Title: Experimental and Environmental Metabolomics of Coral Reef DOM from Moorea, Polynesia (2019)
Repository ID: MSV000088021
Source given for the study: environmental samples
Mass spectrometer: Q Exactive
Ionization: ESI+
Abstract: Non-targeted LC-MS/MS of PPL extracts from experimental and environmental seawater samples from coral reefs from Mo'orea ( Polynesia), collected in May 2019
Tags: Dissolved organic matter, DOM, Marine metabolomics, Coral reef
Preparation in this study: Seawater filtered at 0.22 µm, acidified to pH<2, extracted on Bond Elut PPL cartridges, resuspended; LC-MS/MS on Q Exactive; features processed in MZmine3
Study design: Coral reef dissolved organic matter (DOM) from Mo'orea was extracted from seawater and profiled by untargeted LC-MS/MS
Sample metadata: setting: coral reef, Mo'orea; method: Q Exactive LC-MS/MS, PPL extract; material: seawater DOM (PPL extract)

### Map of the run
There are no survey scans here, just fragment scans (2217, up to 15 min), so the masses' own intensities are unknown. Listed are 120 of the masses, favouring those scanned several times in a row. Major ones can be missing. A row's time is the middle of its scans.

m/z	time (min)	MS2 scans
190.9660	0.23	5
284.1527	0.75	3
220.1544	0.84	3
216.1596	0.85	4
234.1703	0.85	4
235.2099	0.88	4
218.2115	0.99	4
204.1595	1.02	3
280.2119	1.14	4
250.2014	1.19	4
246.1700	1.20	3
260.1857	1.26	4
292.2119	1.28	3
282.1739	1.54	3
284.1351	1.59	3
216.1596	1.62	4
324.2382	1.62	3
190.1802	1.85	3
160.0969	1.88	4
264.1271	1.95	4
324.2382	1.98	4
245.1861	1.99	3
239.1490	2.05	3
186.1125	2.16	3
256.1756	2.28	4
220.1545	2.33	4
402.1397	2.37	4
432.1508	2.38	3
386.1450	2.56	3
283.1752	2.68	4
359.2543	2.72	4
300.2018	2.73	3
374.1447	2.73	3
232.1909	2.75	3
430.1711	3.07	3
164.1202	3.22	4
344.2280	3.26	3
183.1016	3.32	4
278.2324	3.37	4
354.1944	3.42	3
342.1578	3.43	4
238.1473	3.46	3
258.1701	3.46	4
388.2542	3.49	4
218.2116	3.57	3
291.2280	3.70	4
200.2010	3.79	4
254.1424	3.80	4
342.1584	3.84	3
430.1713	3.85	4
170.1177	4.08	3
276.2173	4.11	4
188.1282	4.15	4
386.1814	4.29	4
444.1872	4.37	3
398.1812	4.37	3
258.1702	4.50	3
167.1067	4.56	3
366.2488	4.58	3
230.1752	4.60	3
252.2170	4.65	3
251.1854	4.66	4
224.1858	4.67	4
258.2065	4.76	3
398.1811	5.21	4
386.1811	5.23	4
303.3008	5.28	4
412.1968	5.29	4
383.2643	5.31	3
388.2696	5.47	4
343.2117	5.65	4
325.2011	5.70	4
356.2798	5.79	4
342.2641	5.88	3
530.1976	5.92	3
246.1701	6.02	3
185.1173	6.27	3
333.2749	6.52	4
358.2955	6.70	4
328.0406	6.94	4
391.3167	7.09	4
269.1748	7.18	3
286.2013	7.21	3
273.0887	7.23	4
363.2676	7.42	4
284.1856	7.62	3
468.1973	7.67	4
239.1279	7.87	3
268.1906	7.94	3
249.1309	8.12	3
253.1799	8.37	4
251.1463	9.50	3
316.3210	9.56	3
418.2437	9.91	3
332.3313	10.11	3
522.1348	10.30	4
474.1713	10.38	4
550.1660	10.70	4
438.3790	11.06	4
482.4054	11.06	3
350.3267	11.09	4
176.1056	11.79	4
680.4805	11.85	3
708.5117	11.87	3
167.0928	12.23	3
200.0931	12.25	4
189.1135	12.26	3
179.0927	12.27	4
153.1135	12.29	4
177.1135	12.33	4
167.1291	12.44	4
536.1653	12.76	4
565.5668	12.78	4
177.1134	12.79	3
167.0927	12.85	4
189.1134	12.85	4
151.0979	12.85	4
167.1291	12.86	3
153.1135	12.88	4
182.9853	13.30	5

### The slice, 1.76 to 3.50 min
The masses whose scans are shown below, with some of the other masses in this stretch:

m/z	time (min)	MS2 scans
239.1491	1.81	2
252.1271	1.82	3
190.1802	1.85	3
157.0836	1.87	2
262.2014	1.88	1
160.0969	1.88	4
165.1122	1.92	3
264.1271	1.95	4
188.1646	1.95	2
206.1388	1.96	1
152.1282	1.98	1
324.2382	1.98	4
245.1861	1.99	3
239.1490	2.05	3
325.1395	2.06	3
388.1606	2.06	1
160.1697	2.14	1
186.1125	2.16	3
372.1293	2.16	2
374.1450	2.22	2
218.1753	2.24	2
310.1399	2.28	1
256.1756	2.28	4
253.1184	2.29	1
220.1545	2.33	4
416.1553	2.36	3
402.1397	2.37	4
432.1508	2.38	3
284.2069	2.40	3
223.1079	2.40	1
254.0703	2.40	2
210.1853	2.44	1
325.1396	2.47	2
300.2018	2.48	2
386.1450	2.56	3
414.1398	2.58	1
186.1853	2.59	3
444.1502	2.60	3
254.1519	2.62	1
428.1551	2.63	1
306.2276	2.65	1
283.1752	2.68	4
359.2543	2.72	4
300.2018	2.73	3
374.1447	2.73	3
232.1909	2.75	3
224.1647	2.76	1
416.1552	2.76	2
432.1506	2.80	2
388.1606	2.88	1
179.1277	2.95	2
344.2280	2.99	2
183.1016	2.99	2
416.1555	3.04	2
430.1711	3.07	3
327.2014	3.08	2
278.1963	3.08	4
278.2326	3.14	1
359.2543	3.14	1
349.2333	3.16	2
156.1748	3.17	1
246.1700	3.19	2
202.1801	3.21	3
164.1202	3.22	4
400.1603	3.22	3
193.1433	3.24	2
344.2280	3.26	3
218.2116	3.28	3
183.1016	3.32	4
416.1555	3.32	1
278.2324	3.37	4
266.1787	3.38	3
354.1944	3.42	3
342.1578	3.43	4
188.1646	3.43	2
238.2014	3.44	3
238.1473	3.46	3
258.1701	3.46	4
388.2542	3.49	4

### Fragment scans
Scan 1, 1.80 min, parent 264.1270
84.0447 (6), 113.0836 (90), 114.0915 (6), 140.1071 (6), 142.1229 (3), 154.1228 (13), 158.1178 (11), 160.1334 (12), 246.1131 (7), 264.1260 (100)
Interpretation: Tentative formulas, best first: C11H22NO4S+ 0.74. Top candidate: [M+H]+ of C11H21NO4S. Under C11H22NO4S+: peaks explained: 160.1334 C8H18NO2+, 158.1178 C8H16NO2+, 154.1228 C9H16NO+, 140.1071 C8H14NO+, 114.0915 C6H12NO+, 84.0447 C4H6NO+.

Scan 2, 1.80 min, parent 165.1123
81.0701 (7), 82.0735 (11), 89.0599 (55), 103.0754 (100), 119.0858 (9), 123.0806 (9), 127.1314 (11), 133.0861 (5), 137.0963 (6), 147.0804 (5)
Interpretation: Tentative formulas, best first: C7H17O4+ 0.57. Top candidate: [M+H]+ of C7H16O4. Under C7H17O4+: assigned product ions: 133.0861 C6H13O3+, 103.0754 C5H11O2+, 89.0599 C4H9O2+, 81.0701 C6H9+.

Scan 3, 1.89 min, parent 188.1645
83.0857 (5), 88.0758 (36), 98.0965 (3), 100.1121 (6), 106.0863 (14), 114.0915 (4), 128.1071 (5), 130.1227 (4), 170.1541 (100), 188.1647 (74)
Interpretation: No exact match. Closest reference: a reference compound, CCCCCNC(=O)CCC ([M+H]+ 158.1539), shifted by +30.0106 (+CH2O). That gives C10H21NO2 ([M+H]+). The link is tentative.
Annotated peaks:
- 188.1647 C10H22NO2+ (precursor)
- 170.1541 C10H20NO+ (loss of H2O)
- 130.1227 C7H16NO+ (loss of C3H6O)
- 114.0915 C6H12NO+ (loss of C4H10O)
- 100.1121 C6H14N+ (loss of C4H8O2)
- 88.0758 C4H10NO+ (loss of C6H12O)

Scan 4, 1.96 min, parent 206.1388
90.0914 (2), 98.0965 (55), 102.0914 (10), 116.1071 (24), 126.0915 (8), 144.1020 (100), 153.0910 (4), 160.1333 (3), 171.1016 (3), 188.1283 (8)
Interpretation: Composition C9H20NO4+; not identified further. Confidence 1.00.
Annotated peaks:
- 188.1283 C9H18NO3+ (loss of H2O)
- 153.0910 C9H13O2+ (loss of 2 H2O + NH3)
- 144.1020 C7H14NO2+ (loss of C2H6O2)
- 126.0915 C7H12NO+
- 116.1071 C6H14NO+ (loss of C3H6O3)
- 102.0914 C5H12NO+ (loss of C4H8O3)
- 98.0965 C6H12N+ (loss of C3H8O4)

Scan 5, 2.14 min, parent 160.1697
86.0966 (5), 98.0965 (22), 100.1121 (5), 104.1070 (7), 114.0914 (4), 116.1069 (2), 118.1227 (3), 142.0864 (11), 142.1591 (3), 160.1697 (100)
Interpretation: C9H22NO+; most likely C9H21NO as [M+H]+. No structure assigned. Confidence 0.95.
Annotated peaks:
- 160.1697 C9H22NO+ (precursor)
- 142.1591 C9H20N+ (loss of H2O)
- 118.1227 C6H16NO+ (loss of C3H6)
- 116.1069 C6H14NO+ (loss of C3H8)
- 104.1070 C5H14NO+ (loss of C4H8)
- 100.1121 C6H14N+ (loss of C3H8O)
- 98.0965 C6H12N+
- 86.0966 C5H12N+ (loss of C4H10O)

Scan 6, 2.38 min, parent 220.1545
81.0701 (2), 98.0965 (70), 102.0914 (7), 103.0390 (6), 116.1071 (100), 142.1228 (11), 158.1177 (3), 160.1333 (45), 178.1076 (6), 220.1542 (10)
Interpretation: Composition C10H22NO4+; not identified further. Confidence 1.00.
Annotated peaks:
- 220.1542 C10H22NO4+ (precursor)
- 178.1076 C7H16NO4+ (loss of C3H6)
- 160.1333 C8H18NO2+ (loss of C2H4O2)
- 142.1228 C8H16NO+ (loss of C2H6O3)
- 116.1071 C6H14NO+ (loss of C4H8O3)
- 103.0390 C4H7O3+ (loss of C6H15NO)
- 102.0914 C5H12NO+ (loss of C5H10O3)
- 98.0965 C6H12N+ (loss of C4H10O4)

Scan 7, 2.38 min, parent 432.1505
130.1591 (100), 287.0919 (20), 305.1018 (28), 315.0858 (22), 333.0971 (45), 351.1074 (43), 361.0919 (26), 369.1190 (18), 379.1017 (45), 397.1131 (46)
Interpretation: Composition C18H26NO11+; not identified further. Confidence 0.95.
Annotated peaks:
- 397.1131 C18H21O10+ (loss of H2O + NH3)
- 379.1017 C18H19O9+ (loss of 2 H2O + NH3)
- 369.1190 C17H21O9+ (loss of CH5NO2)
- 361.0919 C18H17O8+
- 351.1074 C17H19O8+
- 333.0971 C17H17O7+
- 315.0858 C17H15O6+
- 305.1018 C16H17O6+
- 287.0919 C16H15O5+

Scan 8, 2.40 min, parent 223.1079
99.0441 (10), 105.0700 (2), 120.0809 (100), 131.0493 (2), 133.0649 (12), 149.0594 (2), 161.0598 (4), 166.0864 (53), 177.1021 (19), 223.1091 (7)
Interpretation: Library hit: Glycyl-L-phenylalanine; C11H14N2O3; [M+H]+; NCC(=O)NC(Cc1ccccc1)C(=O)O. Isomers are not excluded.
Annotated peaks:
- 223.1091 C11H15N2O3+ (precursor)
- 177.1021 C10H13N2O+ (loss of CH2O2)
- 166.0864 C9H12NO2+ (piece *NC(Cc1ccccc1)C(=O)O)
- 149.0594 C9H9O2+ (piece *C(Cc1ccccc1)C(=O)O)
- 131.0493 C9H7O+ (loss of C2H8N2O2)
- 120.0809 C8H10N+ phenylalanine immonium

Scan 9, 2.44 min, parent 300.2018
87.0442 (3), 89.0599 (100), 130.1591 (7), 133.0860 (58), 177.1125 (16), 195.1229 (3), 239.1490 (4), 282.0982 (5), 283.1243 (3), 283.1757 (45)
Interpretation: Best structure, with high confidence: Hexaethylene glycol, OCCOCCOCCOCCOCCOCCO (C12H26O7, [M+NH4]+). Confidence 0.94.
Candidates for C12H26O7 [M+NH4]+, with the chance of each:
- Hexaethylene glycol, OCCOCCOCCOCCOCCOCCO: 94%
- none of these: 6%
Annotated peaks:
- 283.1757 C12H27O7+ (loss of NH3)
- 239.1490 C10H23O6+ (piece *OCCOCCOCCOCCOCCO)
- 133.0860 C6H13O3+ (piece *CCOCCOCCO)
- 89.0599 C4H9O2+ (piece *CCOCCO)

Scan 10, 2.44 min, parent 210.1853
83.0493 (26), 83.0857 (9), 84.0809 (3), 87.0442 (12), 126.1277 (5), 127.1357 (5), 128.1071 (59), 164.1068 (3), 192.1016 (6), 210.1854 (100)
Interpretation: Composition C13H24NO+; not identified further. Confidence 0.99.
Annotated peaks:
- 210.1854 C13H24NO+ (precursor)
- 128.1071 C7H14NO+ (loss of C6H10)
- 126.1277 C8H16N+ (loss of C5H8O)
- 84.0809 C5H10N+ (loss of C8H14O)
- 83.0857 C6H11+ (loss of C7H13NO)
- 83.0493 C5H7O+ (loss of C8H17N)

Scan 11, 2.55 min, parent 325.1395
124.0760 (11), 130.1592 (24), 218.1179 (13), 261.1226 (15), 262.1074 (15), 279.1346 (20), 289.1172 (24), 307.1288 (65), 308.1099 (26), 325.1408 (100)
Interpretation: Composition C15H21N2O6+; not identified further. Confidence 0.99.
Annotated peaks:
- 325.1408 C15H21N2O6+ (precursor)
- 307.1288 C15H19N2O5+ (loss of H2O)
- 279.1346 C14H19N2O4+ (loss of CH2O2)
- 262.1074 C14H16NO4+ (loss of CH5NO2)
- 261.1226 C14H17N2O3+ (loss of CH2O2 + H2O)
- 218.1179 C13H16NO2+ (loss of C2H5NO4)
- 124.0760 C7H10NO+

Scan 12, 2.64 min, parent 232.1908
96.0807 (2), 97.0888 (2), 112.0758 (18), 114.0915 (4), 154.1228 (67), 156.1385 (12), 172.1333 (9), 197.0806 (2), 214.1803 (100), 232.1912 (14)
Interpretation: C12H26NO3+; most likely C12H25NO3 as [M+H]+. No structure assigned. Confidence 0.98.
Annotated peaks:
- 232.1912 C12H26NO3+ (precursor)
- 214.1803 C12H24NO2+ (loss of H2O)
- 172.1333 C9H18NO2+ (loss of C3H8O)
- 156.1385 C9H18NO+ (loss of C3H8O2)
- 154.1228 C9H16NO+
- 112.0758 C6H10NO+

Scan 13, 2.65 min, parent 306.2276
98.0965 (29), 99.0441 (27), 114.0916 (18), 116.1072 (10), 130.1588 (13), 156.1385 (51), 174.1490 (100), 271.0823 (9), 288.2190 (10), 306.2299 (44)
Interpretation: C15H32NO5+; most likely C15H31NO5 as [M+H]+. No structure assigned. Confidence 0.81.
Annotated peaks:
- 306.2299 C15H32NO5+ (precursor)
- 174.1490 C9H20NO2+ (loss of C6H12O3)
- 156.1385 C9H18NO+ (loss of C6H14O4)
- 130.1588 C8H20N+ (loss of C7H12O5)
- 116.1072 C6H14NO+ (loss of C9H18O4)
- 114.0916 C6H12NO+ (loss of C9H20O4)
- 99.0441 C5H7O2+
- 98.0965 C6H12N+

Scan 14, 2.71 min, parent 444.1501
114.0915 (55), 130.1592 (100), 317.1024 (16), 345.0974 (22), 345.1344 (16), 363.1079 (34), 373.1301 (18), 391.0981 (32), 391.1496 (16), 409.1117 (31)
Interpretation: Composition C19H26NO11+; not identified further. Confidence 1.00.
Annotated peaks:
- 363.1079 C18H19O8+
- 345.0974 C18H17O7+
- 317.1024 C17H17O6+

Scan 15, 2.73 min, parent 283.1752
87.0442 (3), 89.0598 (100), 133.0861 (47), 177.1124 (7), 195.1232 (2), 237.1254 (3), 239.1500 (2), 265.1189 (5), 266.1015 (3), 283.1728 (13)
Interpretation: Neutral formula C12H26O7 ([M+H]+); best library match Hexaethylene glycol, SMILES OCCOCCOCCOCCOCCOCCO. A positional isomer or stereoisomer could give the same spectrum.
Annotated peaks:
- 283.1728 C12H27O7+ (precursor)
- 239.1500 C10H23O6+ (loss of C2H4O)
- 195.1232 C8H19O5+ (piece *OCCOCCOCCOCCO)
- 177.1124 C8H17O4+ (piece *CCOCCOCCOCCO)
- 133.0861 C6H13O3+ (piece *CCOCCOCCO)
- 89.0598 C4H9O2+ (piece *CCOCCO)
- 87.0442 C4H7O2+

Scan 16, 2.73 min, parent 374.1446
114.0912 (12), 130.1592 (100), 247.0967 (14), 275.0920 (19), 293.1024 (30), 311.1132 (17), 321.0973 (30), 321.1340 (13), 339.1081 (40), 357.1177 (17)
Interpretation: Composition C16H24NO9+; not identified further. Confidence 1.00.
Annotated peaks:
- 357.1177 C16H21O9+ (loss of NH3)
- 339.1081 C16H19O8+ (loss of H2O + NH3)
- 321.0973 C16H17O7+ (loss of 2 H2O + NH3)
- 311.1132 C15H19O7+ (loss of CH5NO2)
- 293.1024 C15H17O6+
- 275.0920 C15H15O5+
- 247.0967 C14H15O4+

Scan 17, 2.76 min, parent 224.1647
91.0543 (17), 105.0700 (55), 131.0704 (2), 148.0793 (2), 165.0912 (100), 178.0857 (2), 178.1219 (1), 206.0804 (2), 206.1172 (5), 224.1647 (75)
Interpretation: Composition C13H22NO2+; not identified further. Confidence 1.00.
Annotated peaks:
- 224.1647 C13H22NO2+ (precursor)
- 165.0912 C10H13O2+ (loss of C3H9N)
- 105.0700 C8H9+ (loss of C5H13NO2)
- 91.0543 C7H7+ (loss of C6H15NO2)

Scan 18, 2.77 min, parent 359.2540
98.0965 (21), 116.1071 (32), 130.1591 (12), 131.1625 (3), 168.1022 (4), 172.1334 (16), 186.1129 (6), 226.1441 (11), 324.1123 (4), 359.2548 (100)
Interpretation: C18H35N2O5+; most likely C18H34N2O5 as [M+H]+. No structure assigned. Confidence 0.76.
Annotated peaks:
- 359.2548 C18H35N2O5+ (precursor)
- 226.1441 C12H20NO3+ (loss of C6H15NO2)
- 186.1129 C9H16NO3+ (loss of C9H19NO2)
- 172.1334 C9H18NO2+ (loss of C9H17NO3)
- 168.1022 C9H14NO2+ (loss of C9H21NO3)
- 130.1591 C8H20N+
- 116.1071 C6H14NO+
- 98.0965 C6H12N+

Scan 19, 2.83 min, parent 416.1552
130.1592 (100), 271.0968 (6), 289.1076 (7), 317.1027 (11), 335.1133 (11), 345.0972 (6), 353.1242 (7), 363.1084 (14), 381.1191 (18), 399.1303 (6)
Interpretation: Composition C18H26NO10+; not identified further. Confidence 0.99.
Annotated peaks:
- 381.1191 C18H21O9+ (loss of H2O + NH3)
- 363.1084 C18H19O8+ (loss of 2 H2O + NH3)
- 353.1242 C17H21O8+ (loss of CH5NO2)
- 345.0972 C18H17O7+
- 335.1133 C17H19O7+
- 317.1027 C17H17O6+
- 289.1076 C16H17O5+
- 271.0968 C16H15O4+

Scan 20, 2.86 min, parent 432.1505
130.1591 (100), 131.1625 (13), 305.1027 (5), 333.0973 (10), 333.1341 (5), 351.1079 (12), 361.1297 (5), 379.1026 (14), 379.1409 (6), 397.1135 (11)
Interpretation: Composition C18H26NO11+; not identified further. Confidence 0.95.
Annotated peaks:
- 397.1135 C18H21O10+ (loss of H2O + NH3)
- 379.1026 C18H19O9+ (loss of 2 H2O + NH3)
- 351.1079 C17H19O8+
- 333.0973 C17H17O7+
- 305.1027 C16H17O6+

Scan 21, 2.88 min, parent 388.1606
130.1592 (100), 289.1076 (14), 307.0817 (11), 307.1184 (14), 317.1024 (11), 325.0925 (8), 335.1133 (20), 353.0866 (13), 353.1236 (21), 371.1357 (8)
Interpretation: Composition C17H26NO9+; not identified further. Confidence 1.00.
Annotated peaks:
- 353.1236 C17H21O8+ (loss of H2O + NH3)
- 335.1133 C17H19O7+ (loss of 2 H2O + NH3)
- 325.0925 C15H17O8+
- 317.1024 C17H17O6+
- 307.1184 C16H19O6+
- 307.0817 C15H15O7+
- 289.1076 C16H17O5+

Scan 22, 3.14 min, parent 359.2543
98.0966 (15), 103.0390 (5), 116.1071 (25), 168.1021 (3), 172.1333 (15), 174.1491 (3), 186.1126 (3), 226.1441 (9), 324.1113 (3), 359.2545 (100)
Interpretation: C18H35N2O5+; most likely C18H34N2O5 as [M+H]+. No structure assigned. Confidence 0.73.
Annotated peaks:
- 359.2545 C18H35N2O5+ (precursor)
- 226.1441 C12H20NO3+ (loss of C6H15NO2)
- 186.1126 C9H16NO3+ (loss of C9H19NO2)
- 174.1491 C9H20NO2+ (loss of C9H15NO3)
- 172.1333 C9H18NO2+ (loss of C9H17NO3)
- 168.1021 C9H14NO2+ (loss of C9H21NO3)
- 116.1071 C6H14NO+
- 103.0390 C4H7O3+
- 98.0966 C6H12N+

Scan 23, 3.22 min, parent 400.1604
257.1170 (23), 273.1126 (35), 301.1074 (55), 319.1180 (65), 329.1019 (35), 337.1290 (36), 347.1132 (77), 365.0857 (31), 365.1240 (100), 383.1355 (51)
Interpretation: Composition C18H26NO9+; not identified further. Confidence 1.00.
Annotated peaks:
- 365.1240 C18H21O8+ (loss of H2O + NH3)
- 347.1132 C18H19O7+ (loss of 2 H2O + NH3)
- 337.1290 C17H21O7+ (loss of CH5NO2)
- 329.1019 C18H17O6+
- 319.1180 C17H19O6+
- 301.1074 C17H17O5+
- 273.1126 C16H17O4+
- 257.1170 C16H17O3+

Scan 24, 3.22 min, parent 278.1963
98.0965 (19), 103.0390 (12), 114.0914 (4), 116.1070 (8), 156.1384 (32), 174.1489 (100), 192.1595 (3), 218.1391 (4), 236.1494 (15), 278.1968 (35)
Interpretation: Composition C13H28NO5+; not identified further. Confidence 0.97.
Annotated peaks:
- 278.1968 C13H28NO5+ (precursor)
- 236.1494 C10H22NO5+ (loss of C3H6)
- 174.1489 C9H20NO2+ (loss of C4H8O3)
- 156.1384 C9H18NO+ (loss of C4H10O4)
- 116.1070 C6H14NO+ (loss of C7H14O4)
- 114.0914 C6H12NO+ (loss of C7H16O4)
- 103.0390 C4H7O3+ (loss of C9H21NO2)
- 98.0965 C6H12N+ (loss of C7H16O5)

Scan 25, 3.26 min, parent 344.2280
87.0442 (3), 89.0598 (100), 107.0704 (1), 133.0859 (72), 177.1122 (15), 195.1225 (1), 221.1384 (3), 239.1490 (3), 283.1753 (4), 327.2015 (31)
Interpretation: Best structure, with high confidence: heptaethylene glycol, OCCOCCOCCOCCOCCOCCOCCO (C14H30O8, [M+NH4]+). Confidence 0.96.
Candidates for C14H30O8 [M+NH4]+, with the chance of each:
- heptaethylene glycol, OCCOCCOCCOCCOCCOCCOCCO: 96%
- none of these: 4%
Annotated peaks:
- 327.2015 C14H31O8+ (loss of NH3)
- 177.1122 C8H17O4+ (piece *CCOCCOCCOCCO)
- 133.0859 C6H13O3+ (piece *CCOCCOCCO)
- 89.0598 C4H9O2+ (piece *CCOCCO)

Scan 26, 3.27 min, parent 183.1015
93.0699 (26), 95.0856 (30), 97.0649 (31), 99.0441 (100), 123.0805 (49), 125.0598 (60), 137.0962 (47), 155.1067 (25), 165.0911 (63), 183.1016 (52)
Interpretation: Composition C10H15O3+; not identified further. Confidence 1.00.
Annotated peaks:
- 183.1016 C10H15O3+ (precursor)
- 165.0911 C10H13O2+ (loss of H2O)
- 155.1067 C9H15O2+ (loss of CO)
- 137.0962 C9H13O+ (loss of CH2O2)
- 125.0598 C7H9O2+ (loss of C3H6O)
- 123.0805 C8H11O+ (loss of C2H4O2)
- 99.0441 C5H7O2+ (loss of C5H8O)
- 97.0649 C6H9O+ (loss of C4H6O2)
- 95.0856 C7H11+ (loss of C3H4O3)
- 93.0699 C7H9+ (loss of C3H6O3)

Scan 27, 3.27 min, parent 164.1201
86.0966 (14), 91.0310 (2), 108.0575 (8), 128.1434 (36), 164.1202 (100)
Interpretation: C8H19ClN+; most likely C8H18ClN as [M+H]+. No structure assigned. Confidence 0.99. Class: Organonitrogen compounds.
Candidates for C8H18ClN [M+H]+, with the chance of each:
- N-butyl-3-chlorobutan-1-amine, CCCCNCCC(C)Cl: 14%
- N-butyl-2-chlorobutan-1-amine, CCCCNCC(Cl)CC: 4%
- none of these: 82%
Annotated peaks:
- 164.1202 C8H19ClN+ (precursor)
- 128.1434 C8H18N+ (loss of HCl)
- 108.0575 C4H11ClN+ (loss of C4H8)
- 91.0310 C4H8Cl+ (loss of C4H11N)
- 86.0966 C5H12N+ (loss of C3H7Cl)

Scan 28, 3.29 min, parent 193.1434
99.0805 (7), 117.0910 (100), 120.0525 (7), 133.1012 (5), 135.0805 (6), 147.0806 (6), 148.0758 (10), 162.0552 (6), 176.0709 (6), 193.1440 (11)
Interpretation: C9H21O4+; most likely C9H20O4 as [M+H]+. No structure assigned. Confidence 0.96.
Annotated peaks:
- 193.1440 C9H21O4+ (precursor)
- 117.0910 C6H13O2+ (loss of C3H8O2)
- 99.0805 C6H11O+

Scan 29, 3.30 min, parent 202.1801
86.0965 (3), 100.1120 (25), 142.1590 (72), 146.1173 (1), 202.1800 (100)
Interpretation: C11H24NO2+; most likely C11H23NO2 as [M+H]+. No structure assigned. Confidence 0.98.
Annotated peaks:
- 202.1800 C11H24NO2+ (precursor)
- 142.1590 C9H20N+ (loss of C2H4O2)
- 100.1120 C6H14N+ (loss of C5H10O2)
- 86.0965 C5H12N+ (loss of C6H12O2)

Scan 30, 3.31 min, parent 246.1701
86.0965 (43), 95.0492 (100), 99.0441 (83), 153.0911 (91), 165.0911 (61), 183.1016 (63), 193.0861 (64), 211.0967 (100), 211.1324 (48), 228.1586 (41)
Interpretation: Composition C12H24NO4+; not identified further. Confidence 0.97.
Annotated peaks:
- 211.1324 C12H19O3+ (loss of H2O + NH3)
- 183.1016 C10H15O3+
- 165.0911 C10H13O2+
- 153.0911 C9H13O2+
- 99.0441 C5H7O2+ (loss of C7H17NO2)
- 95.0492 C6H7O+

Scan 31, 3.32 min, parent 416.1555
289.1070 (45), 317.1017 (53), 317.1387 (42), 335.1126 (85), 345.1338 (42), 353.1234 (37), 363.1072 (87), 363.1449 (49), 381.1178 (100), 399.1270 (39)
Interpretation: Composition C18H26NO10+; not identified further. Confidence 1.00.
Annotated peaks:
- 381.1178 C18H21O9+ (loss of H2O + NH3)
- 363.1072 C18H19O8+ (loss of 2 H2O + NH3)
- 353.1234 C17H21O8+ (loss of CH5NO2)
- 335.1126 C17H19O7+
- 317.1017 C17H17O6+
- 289.1070 C16H17O5+

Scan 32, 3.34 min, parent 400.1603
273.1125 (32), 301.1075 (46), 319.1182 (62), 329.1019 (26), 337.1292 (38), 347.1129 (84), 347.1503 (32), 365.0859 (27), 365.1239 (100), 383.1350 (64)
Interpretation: C18H26NO9+; most likely C18H22O9 as [M+NH4]+. No structure assigned. Confidence 0.98.
Annotated peaks:
- 383.1350 C18H23O9+ (loss of NH3)
- 365.1239 C18H21O8+ (loss of H2O + NH3)
- 347.1129 C18H19O7+ (loss of 2 H2O + NH3)
- 337.1292 C17H21O7+ (loss of CH5NO2)
- 329.1019 C18H17O6+
- 319.1182 C17H19O6+
- 301.1075 C17H17O5+
- 273.1125 C16H17O4+

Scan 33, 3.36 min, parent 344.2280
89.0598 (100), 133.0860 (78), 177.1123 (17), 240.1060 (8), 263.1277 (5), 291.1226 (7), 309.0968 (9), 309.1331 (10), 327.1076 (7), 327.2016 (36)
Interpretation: [M+NH4]+ of C14H30O8: heptaethylene glycol, OCCOCCOCCOCCOCCOCCOCCO, or an isomer much like it. Confidence 0.90.
Candidates for C14H30O8 [M+NH4]+, with the chance of each:
- heptaethylene glycol, OCCOCCOCCOCCOCCOCCOCCO: 15%
- none of these: 85%
Annotated peaks:
- 327.2016 C14H31O8+ (loss of NH3)
- 177.1123 C8H17O4+
- 133.0860 C6H13O3+
- 89.0598 C4H9O2+

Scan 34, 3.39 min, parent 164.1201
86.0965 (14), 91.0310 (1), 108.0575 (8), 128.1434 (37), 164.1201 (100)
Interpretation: C8H19ClN+; most likely C8H18ClN as [M+H]+. No structure assigned. Confidence 0.99.
Candidates for C8H18ClN [M+H]+, with the chance of each:
- N-butyl-3-chlorobutan-1-amine, CCCCNCCC(C)Cl: 14%
- N-butyl-2-chlorobutan-1-amine, CCCCNCC(Cl)CC: 4%
- none of these: 82%
Annotated peaks:
- 164.1201 C8H19ClN+ (precursor)
- 128.1434 C8H18N+ (loss of HCl)
- 108.0575 C4H11ClN+ (loss of C4H8)
- 86.0965 C5H12N+ (loss of C3H7Cl)

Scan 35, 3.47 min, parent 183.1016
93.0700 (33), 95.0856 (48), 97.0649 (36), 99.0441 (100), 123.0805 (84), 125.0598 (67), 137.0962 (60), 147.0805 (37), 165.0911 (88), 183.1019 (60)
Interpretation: Composition C10H15O3+; not identified further. Confidence 1.00.
Annotated peaks:
- 183.1019 C10H15O3+ (precursor)
- 165.0911 C10H13O2+ (loss of H2O)
- 147.0805 C10H11O+ (loss of 2 H2O)
- 137.0962 C9H13O+ (loss of CH2O2)
- 125.0598 C7H9O2+ (loss of C3H6O)
- 123.0805 C8H11O+ (loss of C2H4O2)
- 99.0441 C5H7O2+ (loss of C5H8O)
- 97.0649 C6H9O+ (loss of C4H6O2)
- 95.0856 C7H11+ (loss of C3H4O3)
- 93.0700 C7H9+ (loss of C3H6O3)

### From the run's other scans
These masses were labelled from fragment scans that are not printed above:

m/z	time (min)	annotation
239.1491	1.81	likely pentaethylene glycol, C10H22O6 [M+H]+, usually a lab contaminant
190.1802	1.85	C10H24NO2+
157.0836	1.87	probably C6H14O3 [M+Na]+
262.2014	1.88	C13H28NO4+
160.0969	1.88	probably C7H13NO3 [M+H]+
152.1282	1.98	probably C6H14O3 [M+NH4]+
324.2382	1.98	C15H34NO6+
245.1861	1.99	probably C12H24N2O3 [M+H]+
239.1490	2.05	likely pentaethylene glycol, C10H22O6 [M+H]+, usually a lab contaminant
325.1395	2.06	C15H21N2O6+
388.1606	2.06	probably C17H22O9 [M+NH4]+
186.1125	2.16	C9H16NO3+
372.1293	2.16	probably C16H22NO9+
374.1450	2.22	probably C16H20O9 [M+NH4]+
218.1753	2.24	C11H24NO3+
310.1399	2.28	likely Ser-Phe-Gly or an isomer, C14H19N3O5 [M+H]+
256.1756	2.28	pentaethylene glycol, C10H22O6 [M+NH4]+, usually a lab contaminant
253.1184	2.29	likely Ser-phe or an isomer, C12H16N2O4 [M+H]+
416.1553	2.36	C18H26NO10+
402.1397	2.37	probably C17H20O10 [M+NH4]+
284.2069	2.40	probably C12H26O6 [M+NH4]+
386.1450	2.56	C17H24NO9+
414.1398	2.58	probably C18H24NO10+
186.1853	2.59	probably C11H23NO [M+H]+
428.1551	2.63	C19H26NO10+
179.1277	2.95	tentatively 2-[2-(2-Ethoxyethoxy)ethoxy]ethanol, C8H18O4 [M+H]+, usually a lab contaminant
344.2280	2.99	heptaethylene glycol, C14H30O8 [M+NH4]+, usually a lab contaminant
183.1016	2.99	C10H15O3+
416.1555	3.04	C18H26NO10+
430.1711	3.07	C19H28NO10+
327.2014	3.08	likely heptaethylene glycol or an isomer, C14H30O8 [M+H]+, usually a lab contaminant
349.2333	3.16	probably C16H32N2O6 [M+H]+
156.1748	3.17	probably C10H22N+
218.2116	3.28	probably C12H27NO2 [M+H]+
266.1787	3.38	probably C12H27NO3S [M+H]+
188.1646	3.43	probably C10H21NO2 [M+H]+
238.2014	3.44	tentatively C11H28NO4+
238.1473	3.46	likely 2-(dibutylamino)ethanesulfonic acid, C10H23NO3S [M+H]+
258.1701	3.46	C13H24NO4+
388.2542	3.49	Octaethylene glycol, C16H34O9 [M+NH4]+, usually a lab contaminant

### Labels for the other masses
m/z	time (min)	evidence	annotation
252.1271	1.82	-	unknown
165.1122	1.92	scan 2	unknown
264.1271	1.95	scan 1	unknown
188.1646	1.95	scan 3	probably C10H21NO2 [M+H]+
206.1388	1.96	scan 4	C9H20NO4+
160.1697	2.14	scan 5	probably C9H21NO [M+H]+
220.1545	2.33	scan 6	C10H22NO4+
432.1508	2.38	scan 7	C18H26NO11+
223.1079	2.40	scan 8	putatively Glycyl-L-phenylalanine, C11H14N2O3 [M+H]+
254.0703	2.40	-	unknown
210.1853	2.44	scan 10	C13H24NO+
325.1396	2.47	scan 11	C15H21N2O6+
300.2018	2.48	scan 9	Hexaethylene glycol, C12H26O7 [M+NH4]+, usually a lab contaminant
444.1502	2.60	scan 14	C19H26NO11+
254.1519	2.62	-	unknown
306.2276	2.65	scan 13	probably C15H31NO5 [M+H]+
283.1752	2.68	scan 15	putatively Hexaethylene glycol, C12H26O7 [M+H]+, usually a lab contaminant
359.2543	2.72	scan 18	probably C18H34N2O5 [M+H]+
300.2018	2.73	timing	probably [M+NH4]+ of the molecule that gives 283.1752 (putatively Hexaethylene glycol), usually a lab contaminant
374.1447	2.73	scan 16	C16H24NO9+
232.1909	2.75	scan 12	probably C12H25NO3 [M+H]+
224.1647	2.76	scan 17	C13H22NO2+
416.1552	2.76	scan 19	C18H26NO10+
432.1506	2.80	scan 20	C18H26NO11+
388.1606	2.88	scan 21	C17H26NO9+
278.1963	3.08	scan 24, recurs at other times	C13H28NO5+ (perhaps background, or a peak's tail)
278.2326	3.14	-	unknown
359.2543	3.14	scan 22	probably C18H34N2O5 [M+H]+
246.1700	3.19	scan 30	C12H24NO4+
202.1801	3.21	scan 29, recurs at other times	probably C11H23NO2 [M+H]+ (perhaps background, or a peak's tail)
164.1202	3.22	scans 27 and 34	probably C8H18ClN [M+H]+
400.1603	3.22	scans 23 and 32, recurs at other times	probably C18H22O9 [M+NH4]+ (perhaps background, or a peak's tail)
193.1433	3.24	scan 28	probably C9H20O4 [M+H]+
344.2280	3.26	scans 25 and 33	heptaethylene glycol, C14H30O8 [M+NH4]+, usually a lab contaminant
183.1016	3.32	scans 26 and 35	C10H15O3+
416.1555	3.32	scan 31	C18H26NO10+
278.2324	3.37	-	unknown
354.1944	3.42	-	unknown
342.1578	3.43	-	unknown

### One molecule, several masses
- At 2.68 min, 2 masses probably come from one molecule, putatively Hexaethylene glycol (C12H26O7), usually a lab contaminant: 283.1752 [M+H]+ and 300.2018 [M+NH4]+.